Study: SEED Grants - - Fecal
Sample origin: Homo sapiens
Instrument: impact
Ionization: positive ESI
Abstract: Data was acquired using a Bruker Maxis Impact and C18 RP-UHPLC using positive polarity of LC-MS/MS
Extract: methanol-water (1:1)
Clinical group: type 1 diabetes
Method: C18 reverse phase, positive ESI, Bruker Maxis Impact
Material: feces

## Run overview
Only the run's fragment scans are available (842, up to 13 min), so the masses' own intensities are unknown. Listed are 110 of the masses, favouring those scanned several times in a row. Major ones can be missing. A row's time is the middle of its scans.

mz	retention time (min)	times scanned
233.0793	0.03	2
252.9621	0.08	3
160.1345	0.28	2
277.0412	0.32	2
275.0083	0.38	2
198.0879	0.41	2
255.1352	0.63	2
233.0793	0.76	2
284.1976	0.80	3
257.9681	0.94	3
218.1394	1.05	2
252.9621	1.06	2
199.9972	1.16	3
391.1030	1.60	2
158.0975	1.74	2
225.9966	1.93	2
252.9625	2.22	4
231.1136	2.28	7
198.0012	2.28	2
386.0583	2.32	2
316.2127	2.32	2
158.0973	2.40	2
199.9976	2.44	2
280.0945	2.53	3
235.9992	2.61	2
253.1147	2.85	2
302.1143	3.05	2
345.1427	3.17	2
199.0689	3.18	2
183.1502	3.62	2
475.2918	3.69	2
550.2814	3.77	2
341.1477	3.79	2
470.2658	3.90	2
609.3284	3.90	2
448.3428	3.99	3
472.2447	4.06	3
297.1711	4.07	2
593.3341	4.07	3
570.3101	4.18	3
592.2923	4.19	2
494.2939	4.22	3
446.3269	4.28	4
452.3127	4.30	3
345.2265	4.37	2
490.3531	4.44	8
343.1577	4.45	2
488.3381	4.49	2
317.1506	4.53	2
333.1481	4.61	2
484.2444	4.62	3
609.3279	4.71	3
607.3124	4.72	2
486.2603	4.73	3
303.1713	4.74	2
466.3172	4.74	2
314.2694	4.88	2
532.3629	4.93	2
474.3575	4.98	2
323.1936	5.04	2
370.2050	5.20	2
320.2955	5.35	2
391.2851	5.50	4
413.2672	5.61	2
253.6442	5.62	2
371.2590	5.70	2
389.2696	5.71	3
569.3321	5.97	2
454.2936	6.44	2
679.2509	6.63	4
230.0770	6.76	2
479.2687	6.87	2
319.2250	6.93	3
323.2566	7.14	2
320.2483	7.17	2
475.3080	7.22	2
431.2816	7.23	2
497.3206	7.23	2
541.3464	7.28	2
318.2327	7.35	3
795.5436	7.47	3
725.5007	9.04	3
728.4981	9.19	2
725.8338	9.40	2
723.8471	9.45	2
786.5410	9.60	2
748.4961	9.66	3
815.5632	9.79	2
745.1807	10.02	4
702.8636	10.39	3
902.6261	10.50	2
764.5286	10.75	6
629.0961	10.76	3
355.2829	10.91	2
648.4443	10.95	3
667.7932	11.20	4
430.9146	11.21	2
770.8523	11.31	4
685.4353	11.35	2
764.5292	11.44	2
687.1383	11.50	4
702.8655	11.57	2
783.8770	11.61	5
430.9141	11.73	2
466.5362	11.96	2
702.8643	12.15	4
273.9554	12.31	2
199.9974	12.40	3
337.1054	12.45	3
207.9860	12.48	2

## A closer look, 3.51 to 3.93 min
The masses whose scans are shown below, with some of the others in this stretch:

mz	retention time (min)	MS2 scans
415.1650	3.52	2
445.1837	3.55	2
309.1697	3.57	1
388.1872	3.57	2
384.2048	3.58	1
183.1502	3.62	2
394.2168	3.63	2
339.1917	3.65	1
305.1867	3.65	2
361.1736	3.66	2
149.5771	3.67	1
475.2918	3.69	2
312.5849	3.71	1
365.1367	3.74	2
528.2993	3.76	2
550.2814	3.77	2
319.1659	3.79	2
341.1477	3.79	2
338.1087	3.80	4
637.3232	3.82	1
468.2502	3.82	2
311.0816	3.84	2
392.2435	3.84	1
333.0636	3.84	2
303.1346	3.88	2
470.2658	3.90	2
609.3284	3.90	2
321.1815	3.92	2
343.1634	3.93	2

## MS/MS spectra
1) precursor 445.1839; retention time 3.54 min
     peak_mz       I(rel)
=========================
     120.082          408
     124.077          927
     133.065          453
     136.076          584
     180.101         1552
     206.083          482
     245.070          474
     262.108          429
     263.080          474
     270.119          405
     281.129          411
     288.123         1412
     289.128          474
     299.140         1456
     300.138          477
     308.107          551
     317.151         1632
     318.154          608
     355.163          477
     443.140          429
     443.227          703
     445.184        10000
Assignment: Formula candidates: C19H29N2O10+, score 0.11. Small ions: 124.077 C7H10NO+, 120.082 C8H10N+.

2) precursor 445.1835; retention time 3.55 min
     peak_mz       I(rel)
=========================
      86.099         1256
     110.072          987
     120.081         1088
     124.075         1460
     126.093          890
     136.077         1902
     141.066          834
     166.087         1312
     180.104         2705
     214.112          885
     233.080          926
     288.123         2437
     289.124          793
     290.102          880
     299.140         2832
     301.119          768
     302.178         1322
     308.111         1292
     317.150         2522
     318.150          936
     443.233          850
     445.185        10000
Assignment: Formula candidates: C19H29N2O10+, score 0.09. Small ions: 141.066 C6H9N2O2+, 136.077 C8H10NO+, 120.081 C8H10N+.

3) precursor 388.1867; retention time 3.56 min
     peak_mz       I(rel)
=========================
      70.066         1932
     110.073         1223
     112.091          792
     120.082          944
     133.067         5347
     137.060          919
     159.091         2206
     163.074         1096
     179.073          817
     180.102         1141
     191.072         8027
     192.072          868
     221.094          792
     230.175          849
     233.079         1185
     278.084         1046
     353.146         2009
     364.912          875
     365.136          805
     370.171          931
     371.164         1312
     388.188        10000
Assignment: Tentative composition C20H26N3O5+. Estimated probability 0.54.
Peak formulas, by exact mass: m/z 388.188 C20H26N3O5+ precursor | m/z 371.164 C20H23N2O5+ (NH3 lost) | m/z 278.084 C17H12NO3+ | m/z 233.079 C11H11N3O3+• | m/z 221.094 C11H13N2O3+ | m/z 191.072 C11H11O3+ | m/z 180.102 C10H14NO2+ | m/z 179.073 C10H11O3+ | m/z 163.074 C8H9N3O+• | m/z 137.060 C8H9O2+ | m/z 120.082 C8H10N+ | m/z 70.066 C4H8N+

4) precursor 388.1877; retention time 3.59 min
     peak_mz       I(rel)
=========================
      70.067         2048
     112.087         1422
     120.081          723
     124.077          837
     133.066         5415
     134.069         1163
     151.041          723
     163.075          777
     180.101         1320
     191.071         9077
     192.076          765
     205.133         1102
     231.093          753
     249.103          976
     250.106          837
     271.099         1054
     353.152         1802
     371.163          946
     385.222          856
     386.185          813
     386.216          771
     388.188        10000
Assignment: Tentative composition C20H26N3O5+. Estimated probability 0.54.
Peak formulas, by exact mass: m/z 388.188 C20H26N3O5+ precursor | m/z 371.163 C20H23N2O5+ (NH3 lost) | m/z 353.152 C20H21N2O4+ (H2O + NH3 lost) | m/z 271.099 C16H15O4+ | m/z 249.103 C13H15NO4+• | m/z 205.133 C12H17N2O+ | m/z 191.071 C11H11O3+ | m/z 163.075 C10H11O2+ | m/z 151.041 C8H7O3+ | m/z 133.066 C9H9O+ | m/z 124.077 C7H10NO+ | m/z 120.081 C8H10N+ | m/z 112.087 C5H10N3+

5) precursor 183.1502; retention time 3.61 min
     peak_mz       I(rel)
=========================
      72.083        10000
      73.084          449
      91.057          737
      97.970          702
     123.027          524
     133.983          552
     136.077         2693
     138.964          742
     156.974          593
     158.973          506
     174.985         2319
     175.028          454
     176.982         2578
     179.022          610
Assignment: Tentative composition C10H19N2O+. Much of the strong signal is not assigned to this ion.

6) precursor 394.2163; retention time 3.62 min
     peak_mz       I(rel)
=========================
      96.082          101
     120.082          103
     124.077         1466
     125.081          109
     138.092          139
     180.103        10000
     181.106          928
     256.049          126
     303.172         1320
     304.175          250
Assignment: Formula candidates: C20H32N3O3S+, score 0.26.

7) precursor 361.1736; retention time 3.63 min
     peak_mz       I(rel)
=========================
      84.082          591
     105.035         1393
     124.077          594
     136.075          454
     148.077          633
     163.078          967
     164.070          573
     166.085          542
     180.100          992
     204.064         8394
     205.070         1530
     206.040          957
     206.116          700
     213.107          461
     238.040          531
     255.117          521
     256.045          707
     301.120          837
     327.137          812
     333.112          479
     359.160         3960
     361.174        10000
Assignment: Small ions: 124.077 C7H10NO+, 84.082 C5H10N+.

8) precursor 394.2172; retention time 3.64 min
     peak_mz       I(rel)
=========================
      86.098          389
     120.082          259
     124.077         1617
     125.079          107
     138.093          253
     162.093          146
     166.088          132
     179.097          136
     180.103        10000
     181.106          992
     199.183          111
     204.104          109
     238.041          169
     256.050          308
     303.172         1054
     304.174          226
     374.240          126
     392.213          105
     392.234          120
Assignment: Formula candidates: C20H32N3O3S+, score 0.21. Small ions: 124.077 C7H10NO+.

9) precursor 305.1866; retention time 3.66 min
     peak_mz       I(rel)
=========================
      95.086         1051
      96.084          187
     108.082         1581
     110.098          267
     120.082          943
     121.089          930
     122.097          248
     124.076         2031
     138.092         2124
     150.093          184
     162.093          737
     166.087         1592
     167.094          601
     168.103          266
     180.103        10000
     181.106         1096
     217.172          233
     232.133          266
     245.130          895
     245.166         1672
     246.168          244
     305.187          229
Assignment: The ion is C17H25N2O3+. Estimated probability 0.98.
Peak formulas, by exact mass: m/z 305.187 C17H25N2O3+ precursor | m/z 245.166 C15H21N2O+ (C2H4O2 lost) | m/z 245.130 C14H17N2O2+ (C3H8O lost) | m/z 180.103 C10H14NO2+ | m/z 166.087 C9H12NO2+ | m/z 162.093 C10H12NO+ | m/z 138.092 C8H12NO+ | m/z 124.076 C7H10NO+ | m/z 120.082 C8H10N+ | m/z 108.082 C7H10N+ | m/z 95.086 C7H11+

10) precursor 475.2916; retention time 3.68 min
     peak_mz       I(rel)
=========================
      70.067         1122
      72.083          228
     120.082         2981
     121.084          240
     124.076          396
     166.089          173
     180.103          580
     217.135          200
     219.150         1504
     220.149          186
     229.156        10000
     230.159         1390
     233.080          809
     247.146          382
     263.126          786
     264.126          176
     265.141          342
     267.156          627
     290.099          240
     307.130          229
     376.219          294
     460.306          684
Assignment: Ion C25H39N4O5+, likely [M+H]+ of C25H38N4O5; structure open. Estimated probability 0.96.
Peak formulas, by exact mass: m/z 229.156 C11H21N2O3+ | m/z 219.150 C13H19N2O+ | m/z 180.103 C10H14NO2+ | m/z 120.082 C8H10N+
Ranked candidates for C25H38N4O5 [M+H]+: 0.12 CCC(C)C(NC(=O)C1CCCN1C(=O)C(Cc1ccccc1)NC(=O)C(N)C(C)C)C(=O)O (in silico) | 0.05 CC(C)CC(NC(=O)C1CCCN1C(=O)C(Cc1ccccc1)NC(=O)C(N)C(C)C)C(=O)O (in silico) | 0.83 something else

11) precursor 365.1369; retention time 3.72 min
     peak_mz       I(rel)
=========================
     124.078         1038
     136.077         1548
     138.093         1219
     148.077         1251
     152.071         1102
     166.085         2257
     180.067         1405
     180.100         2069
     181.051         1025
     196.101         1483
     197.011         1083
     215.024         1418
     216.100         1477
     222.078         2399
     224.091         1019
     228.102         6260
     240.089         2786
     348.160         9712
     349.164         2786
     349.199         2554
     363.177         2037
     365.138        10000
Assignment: Unassigned.

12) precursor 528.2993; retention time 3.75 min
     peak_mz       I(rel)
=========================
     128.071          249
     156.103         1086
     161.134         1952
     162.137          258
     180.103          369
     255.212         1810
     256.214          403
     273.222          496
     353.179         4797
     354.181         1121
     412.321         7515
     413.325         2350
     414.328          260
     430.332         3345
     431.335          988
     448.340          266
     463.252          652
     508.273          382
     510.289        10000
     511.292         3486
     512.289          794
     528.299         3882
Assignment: Ion C27H46NO7S+, likely [M+H]+ of C27H45NO7S; structure open. Estimated probability 0.93.
Peak formulas, by exact mass: m/z 528.299 C27H46NO7S+ precursor | m/z 510.289 C27H44NO6S+ (H2O lost) | m/z 463.252 C26H39O5S+ | m/z 430.332 C27H44NO3+ (H2O4S lost) | m/z 353.179 C19H29O4S+ | m/z 273.222 C19H29O+ | m/z 255.212 C19H27+ | m/z 161.134 C12H17+ | m/z 156.103 C8H14NO2+

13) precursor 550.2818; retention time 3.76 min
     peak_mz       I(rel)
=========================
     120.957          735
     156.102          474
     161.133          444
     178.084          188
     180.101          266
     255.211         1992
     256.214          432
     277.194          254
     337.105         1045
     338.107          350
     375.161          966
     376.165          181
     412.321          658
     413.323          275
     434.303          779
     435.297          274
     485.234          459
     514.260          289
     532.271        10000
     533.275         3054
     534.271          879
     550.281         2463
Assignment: Appears at about the same time as scan 12, and the two masses fit one molecule, C27H45NO7S, as [M+H]+ there and [M+Na]+ here. That would make the ion C27H45NNaO7S+.
Peak formulas, by exact mass: m/z 550.281 C27H45NNaO7S+ precursor | m/z 532.271 C27H43NNaO6S+ (H2O lost) | m/z 412.321 C25H43NNaO2+ | m/z 375.161 C19H28NaO4S+ | m/z 161.133 C12H17+ | m/z 156.102 C8H14NO2+

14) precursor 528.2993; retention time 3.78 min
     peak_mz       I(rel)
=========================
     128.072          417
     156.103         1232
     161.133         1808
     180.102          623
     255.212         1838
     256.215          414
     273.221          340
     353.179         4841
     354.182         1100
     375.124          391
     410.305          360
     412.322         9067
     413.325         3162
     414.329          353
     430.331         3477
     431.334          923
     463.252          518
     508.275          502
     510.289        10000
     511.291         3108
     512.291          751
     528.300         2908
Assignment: Ion C27H46NO7S+, likely [M+H]+ of C27H45NO7S; structure open. A better scan would help confirm this. Estimated probability 0.90.
Peak formulas, by exact mass: m/z 528.300 C27H46NO7S+ precursor | m/z 510.289 C27H44NO6S+ (H2O lost) | m/z 463.252 C26H39O5S+ | m/z 353.179 C19H29O4S+ | m/z 255.212 C19H27+ | m/z 180.102 C10H14NO2+ | m/z 161.133 C12H17+ | m/z 156.103 C8H14NO2+ | m/z 128.072 C6H10NO2+

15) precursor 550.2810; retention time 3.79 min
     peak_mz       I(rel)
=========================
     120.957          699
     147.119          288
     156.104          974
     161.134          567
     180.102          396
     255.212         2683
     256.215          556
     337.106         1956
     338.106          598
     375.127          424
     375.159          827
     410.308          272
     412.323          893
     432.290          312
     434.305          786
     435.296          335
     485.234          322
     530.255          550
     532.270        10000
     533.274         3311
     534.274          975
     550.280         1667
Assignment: Elutes with scan 12, and together they fit one molecule, C27H45NO7S, as [M+H]+ there and [M+Na]+ here. So this ion is probably C27H45NNaO7S+.
Peak formulas, by exact mass: m/z 550.280 C27H45NNaO7S+ precursor | m/z 532.270 C27H43NNaO6S+ (H2O lost) | m/z 412.323 C25H43NNaO2+ | m/z 375.159 C19H28NaO4S+ | m/z 375.127 C18H24NaO5S+ | m/z 255.212 C19H27+ | m/z 161.134 C12H17+

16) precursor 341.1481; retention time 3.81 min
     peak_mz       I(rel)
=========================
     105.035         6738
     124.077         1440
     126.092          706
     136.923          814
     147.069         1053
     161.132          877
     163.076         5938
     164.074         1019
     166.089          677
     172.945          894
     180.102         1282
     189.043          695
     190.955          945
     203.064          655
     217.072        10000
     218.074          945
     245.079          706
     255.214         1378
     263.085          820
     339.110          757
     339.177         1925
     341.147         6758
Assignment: Tentative composition C17H22N2NaO4+. This ion alone may not settle the call. Estimated probability 0.67.
Peak formulas, by exact mass: m/z 341.147 C17H22N2NaO4+ precursor | m/z 245.079 C12H14NaO4+ (C5H8N2 lost) | m/z 217.072 C10H12NNaO3+• | m/z 180.102 C10H14NO2+ | m/z 163.076 C10H11O2+ | m/z 161.132 C12H17+ | m/z 147.069 C9H9NO+• | m/z 126.092 C7H12NO+ | m/z 124.077 C7H10NO+ | m/z 105.035 C7H5O+

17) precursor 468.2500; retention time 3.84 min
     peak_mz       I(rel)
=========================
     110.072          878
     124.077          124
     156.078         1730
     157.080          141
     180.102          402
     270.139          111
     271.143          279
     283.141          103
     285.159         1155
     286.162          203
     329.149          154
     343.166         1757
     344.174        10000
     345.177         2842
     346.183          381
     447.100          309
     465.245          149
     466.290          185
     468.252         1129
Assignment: The ion is C26H34N3O5+. Possibly formed in the source. Estimated probability 0.94.
Peak formulas, by exact mass: m/z 468.252 C26H34N3O5+ precursor | m/z 344.174 C19H24N2O4+• | m/z 343.166 C19H23N2O4+ | m/z 285.159 C17H21N2O2+ | m/z 180.102 C10H14NO2+ | m/z 156.078 C6H10N3O2+ | m/z 110.072 C5H8N3+

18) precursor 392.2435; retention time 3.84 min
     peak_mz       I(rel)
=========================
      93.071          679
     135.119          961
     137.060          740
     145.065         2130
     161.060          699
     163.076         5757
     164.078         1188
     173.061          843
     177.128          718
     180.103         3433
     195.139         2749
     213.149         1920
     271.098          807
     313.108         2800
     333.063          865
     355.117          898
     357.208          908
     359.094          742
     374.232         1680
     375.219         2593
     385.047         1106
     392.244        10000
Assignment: The ion is C22H34NO5+. Estimated probability 0.98.
Peak formulas, by exact mass: m/z 392.244 C22H34NO5+ precursor | m/z 375.219 C22H31O5+ (NH3 lost) | m/z 374.232 C22H32NO4+ (H2O lost) | m/z 357.208 C22H29O4+ (H2O + NH3 lost) | m/z 213.149 C12H21O3+ | m/z 195.139 C12H19O2+ | m/z 180.103 C10H14NO2+ | m/z 177.128 C12H17O+ | m/z 173.061 C11H9O2+ | m/z 163.076 C10H11O2+ | m/z 161.060 C10H9O2+ | m/z 145.065 C10H9O+ | m/z 137.060 C8H9O2+ | m/z 135.119 C10H15+ | m/z 93.071 C7H9+

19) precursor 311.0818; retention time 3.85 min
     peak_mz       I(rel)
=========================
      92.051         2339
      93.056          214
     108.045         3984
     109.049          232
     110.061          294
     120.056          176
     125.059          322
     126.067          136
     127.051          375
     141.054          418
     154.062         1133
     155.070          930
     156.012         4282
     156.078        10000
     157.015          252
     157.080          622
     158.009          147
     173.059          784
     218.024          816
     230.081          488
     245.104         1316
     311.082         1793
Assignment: Likely Sulfadimethoxine, COc1cc(NS(=O)(=O)c2ccc(N)cc2)nc(OC)n1 (C12H14N4O4S, [M+H]+). Estimated probability 0.79.
Peak formulas, by exact mass: m/z 311.082 C12H15N4O4S+ precursor | m/z 245.104 C12H13N4O2+ (H2O2S lost) | m/z 218.024 C6H8N3O4S+ from *S(=O)(=O)Nc1cc(OC)nc(OC)n1 | m/z 156.078 C6H10N3O2+ from *Nc1cc(OC)nc(OC)n1 | m/z 156.012 C6H6NO2S+ from *S(=O)(=O)c1ccc(N)cc1 | m/z 154.062 C6H8N3O2+ from *Nc1cc(OC)nc(OC)n1 | m/z 108.045 C6H6NO+ | m/z 92.051 C6H6N+ from *c1ccc(N)cc1
Ranked candidates for C12H14N4O4S [M+H]+: 0.79 Sulfadimethoxine, COc1cc(NS(=O)(=O)c2ccc(N)cc2)nc(OC)n1 | 0.09 sulphamoprine, COc1cc(OC)nc(NS(=O)(=O)c2ccc(N)cc2)n1 | 0.05 Sulfadoxine, COc1ncnc(NS(=O)(=O)c2ccc(N)cc2)c1OC | 0.07 something else

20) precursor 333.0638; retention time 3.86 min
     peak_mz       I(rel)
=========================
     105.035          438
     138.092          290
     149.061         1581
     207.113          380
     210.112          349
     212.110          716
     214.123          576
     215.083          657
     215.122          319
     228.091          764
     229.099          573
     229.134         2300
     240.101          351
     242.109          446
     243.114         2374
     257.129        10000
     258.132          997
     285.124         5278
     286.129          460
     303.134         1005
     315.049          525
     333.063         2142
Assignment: Elutes with scan 19, and the two masses fit one molecule, C12H14N4O4S, as [M+H]+ there and [M+Na]+ here. The ion is then C12H14N4NaO4S+.

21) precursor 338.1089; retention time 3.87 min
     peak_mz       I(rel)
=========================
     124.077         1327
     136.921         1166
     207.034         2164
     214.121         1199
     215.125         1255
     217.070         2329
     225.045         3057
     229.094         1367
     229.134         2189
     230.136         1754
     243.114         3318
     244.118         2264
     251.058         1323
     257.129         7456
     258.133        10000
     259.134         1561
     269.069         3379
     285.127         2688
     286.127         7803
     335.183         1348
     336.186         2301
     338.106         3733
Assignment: Small ions: 124.077 C7H10NO+.

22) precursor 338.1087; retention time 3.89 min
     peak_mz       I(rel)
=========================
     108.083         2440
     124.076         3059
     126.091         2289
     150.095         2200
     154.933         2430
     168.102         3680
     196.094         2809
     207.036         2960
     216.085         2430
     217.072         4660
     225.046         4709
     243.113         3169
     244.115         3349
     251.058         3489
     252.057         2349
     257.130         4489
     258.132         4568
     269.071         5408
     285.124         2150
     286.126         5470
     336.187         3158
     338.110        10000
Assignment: Small ions: 108.083 C7H10N+.

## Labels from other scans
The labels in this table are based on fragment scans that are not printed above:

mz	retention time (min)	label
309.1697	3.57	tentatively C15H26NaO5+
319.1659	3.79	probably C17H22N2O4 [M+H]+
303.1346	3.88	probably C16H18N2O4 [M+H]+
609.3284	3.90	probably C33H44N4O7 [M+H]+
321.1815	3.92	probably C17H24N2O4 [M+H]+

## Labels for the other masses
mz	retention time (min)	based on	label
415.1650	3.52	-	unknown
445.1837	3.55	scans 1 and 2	unknown
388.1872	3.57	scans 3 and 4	tentatively C20H26N3O5+
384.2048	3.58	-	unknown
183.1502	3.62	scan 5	tentatively C10H19N2O+ (the spectrum may be mixed)
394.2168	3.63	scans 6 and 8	unknown
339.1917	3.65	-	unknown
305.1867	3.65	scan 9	C17H25N2O3+
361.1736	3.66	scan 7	unknown
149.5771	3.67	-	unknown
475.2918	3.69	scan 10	probably C25H38N4O5 [M+H]+
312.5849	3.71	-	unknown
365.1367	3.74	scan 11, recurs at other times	unknown (perhaps background, or a peak's tail)
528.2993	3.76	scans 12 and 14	probably C27H45NO7S [M+H]+
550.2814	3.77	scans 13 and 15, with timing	probably [M+Na]+ of the molecule that gives 528.2993 (C27H45NO7S)
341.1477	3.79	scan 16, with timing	probably [M+Na]+ of the molecule that gives 319.1659 (C17H22N2O4)
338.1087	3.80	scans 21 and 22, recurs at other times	unknown (perhaps background, or a peak's tail)
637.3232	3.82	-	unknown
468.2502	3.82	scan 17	probably C26H34N3O5+
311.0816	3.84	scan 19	likely Sulfadimethoxine, C12H14N4O4S [M+H]+, often an added standard
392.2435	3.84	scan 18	C22H34NO5+
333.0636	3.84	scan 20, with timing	probably [M+Na]+ of the molecule that gives 311.0816 (likely Sulfadimethoxine), often an added standard
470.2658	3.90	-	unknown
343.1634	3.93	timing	probably [M+Na]+ of the molecule that gives 321.1815 (C17H24N2O4)

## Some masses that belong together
- At 3.76 min, 2 masses probably come from one molecule, C27H45NO7S: 528.2993 [M+H]+ and 550.2814 [M+Na]+.
- At 3.79 min, 2 masses probably come from one molecule, C17H22N2O4: 319.1659 [M+H]+ and 341.1477 [M+Na]+.
- At 3.84 min, 2 masses probably come from one molecule, likely Sulfadimethoxine (C12H14N4O4S), often an added standard: 311.0816 [M+H]+ and 333.0636 [M+Na]+.
- At 3.92 min, 2 masses probably come from one molecule, C17H24N2O4: 321.1815 [M+H]+ and 343.1634 [M+Na]+.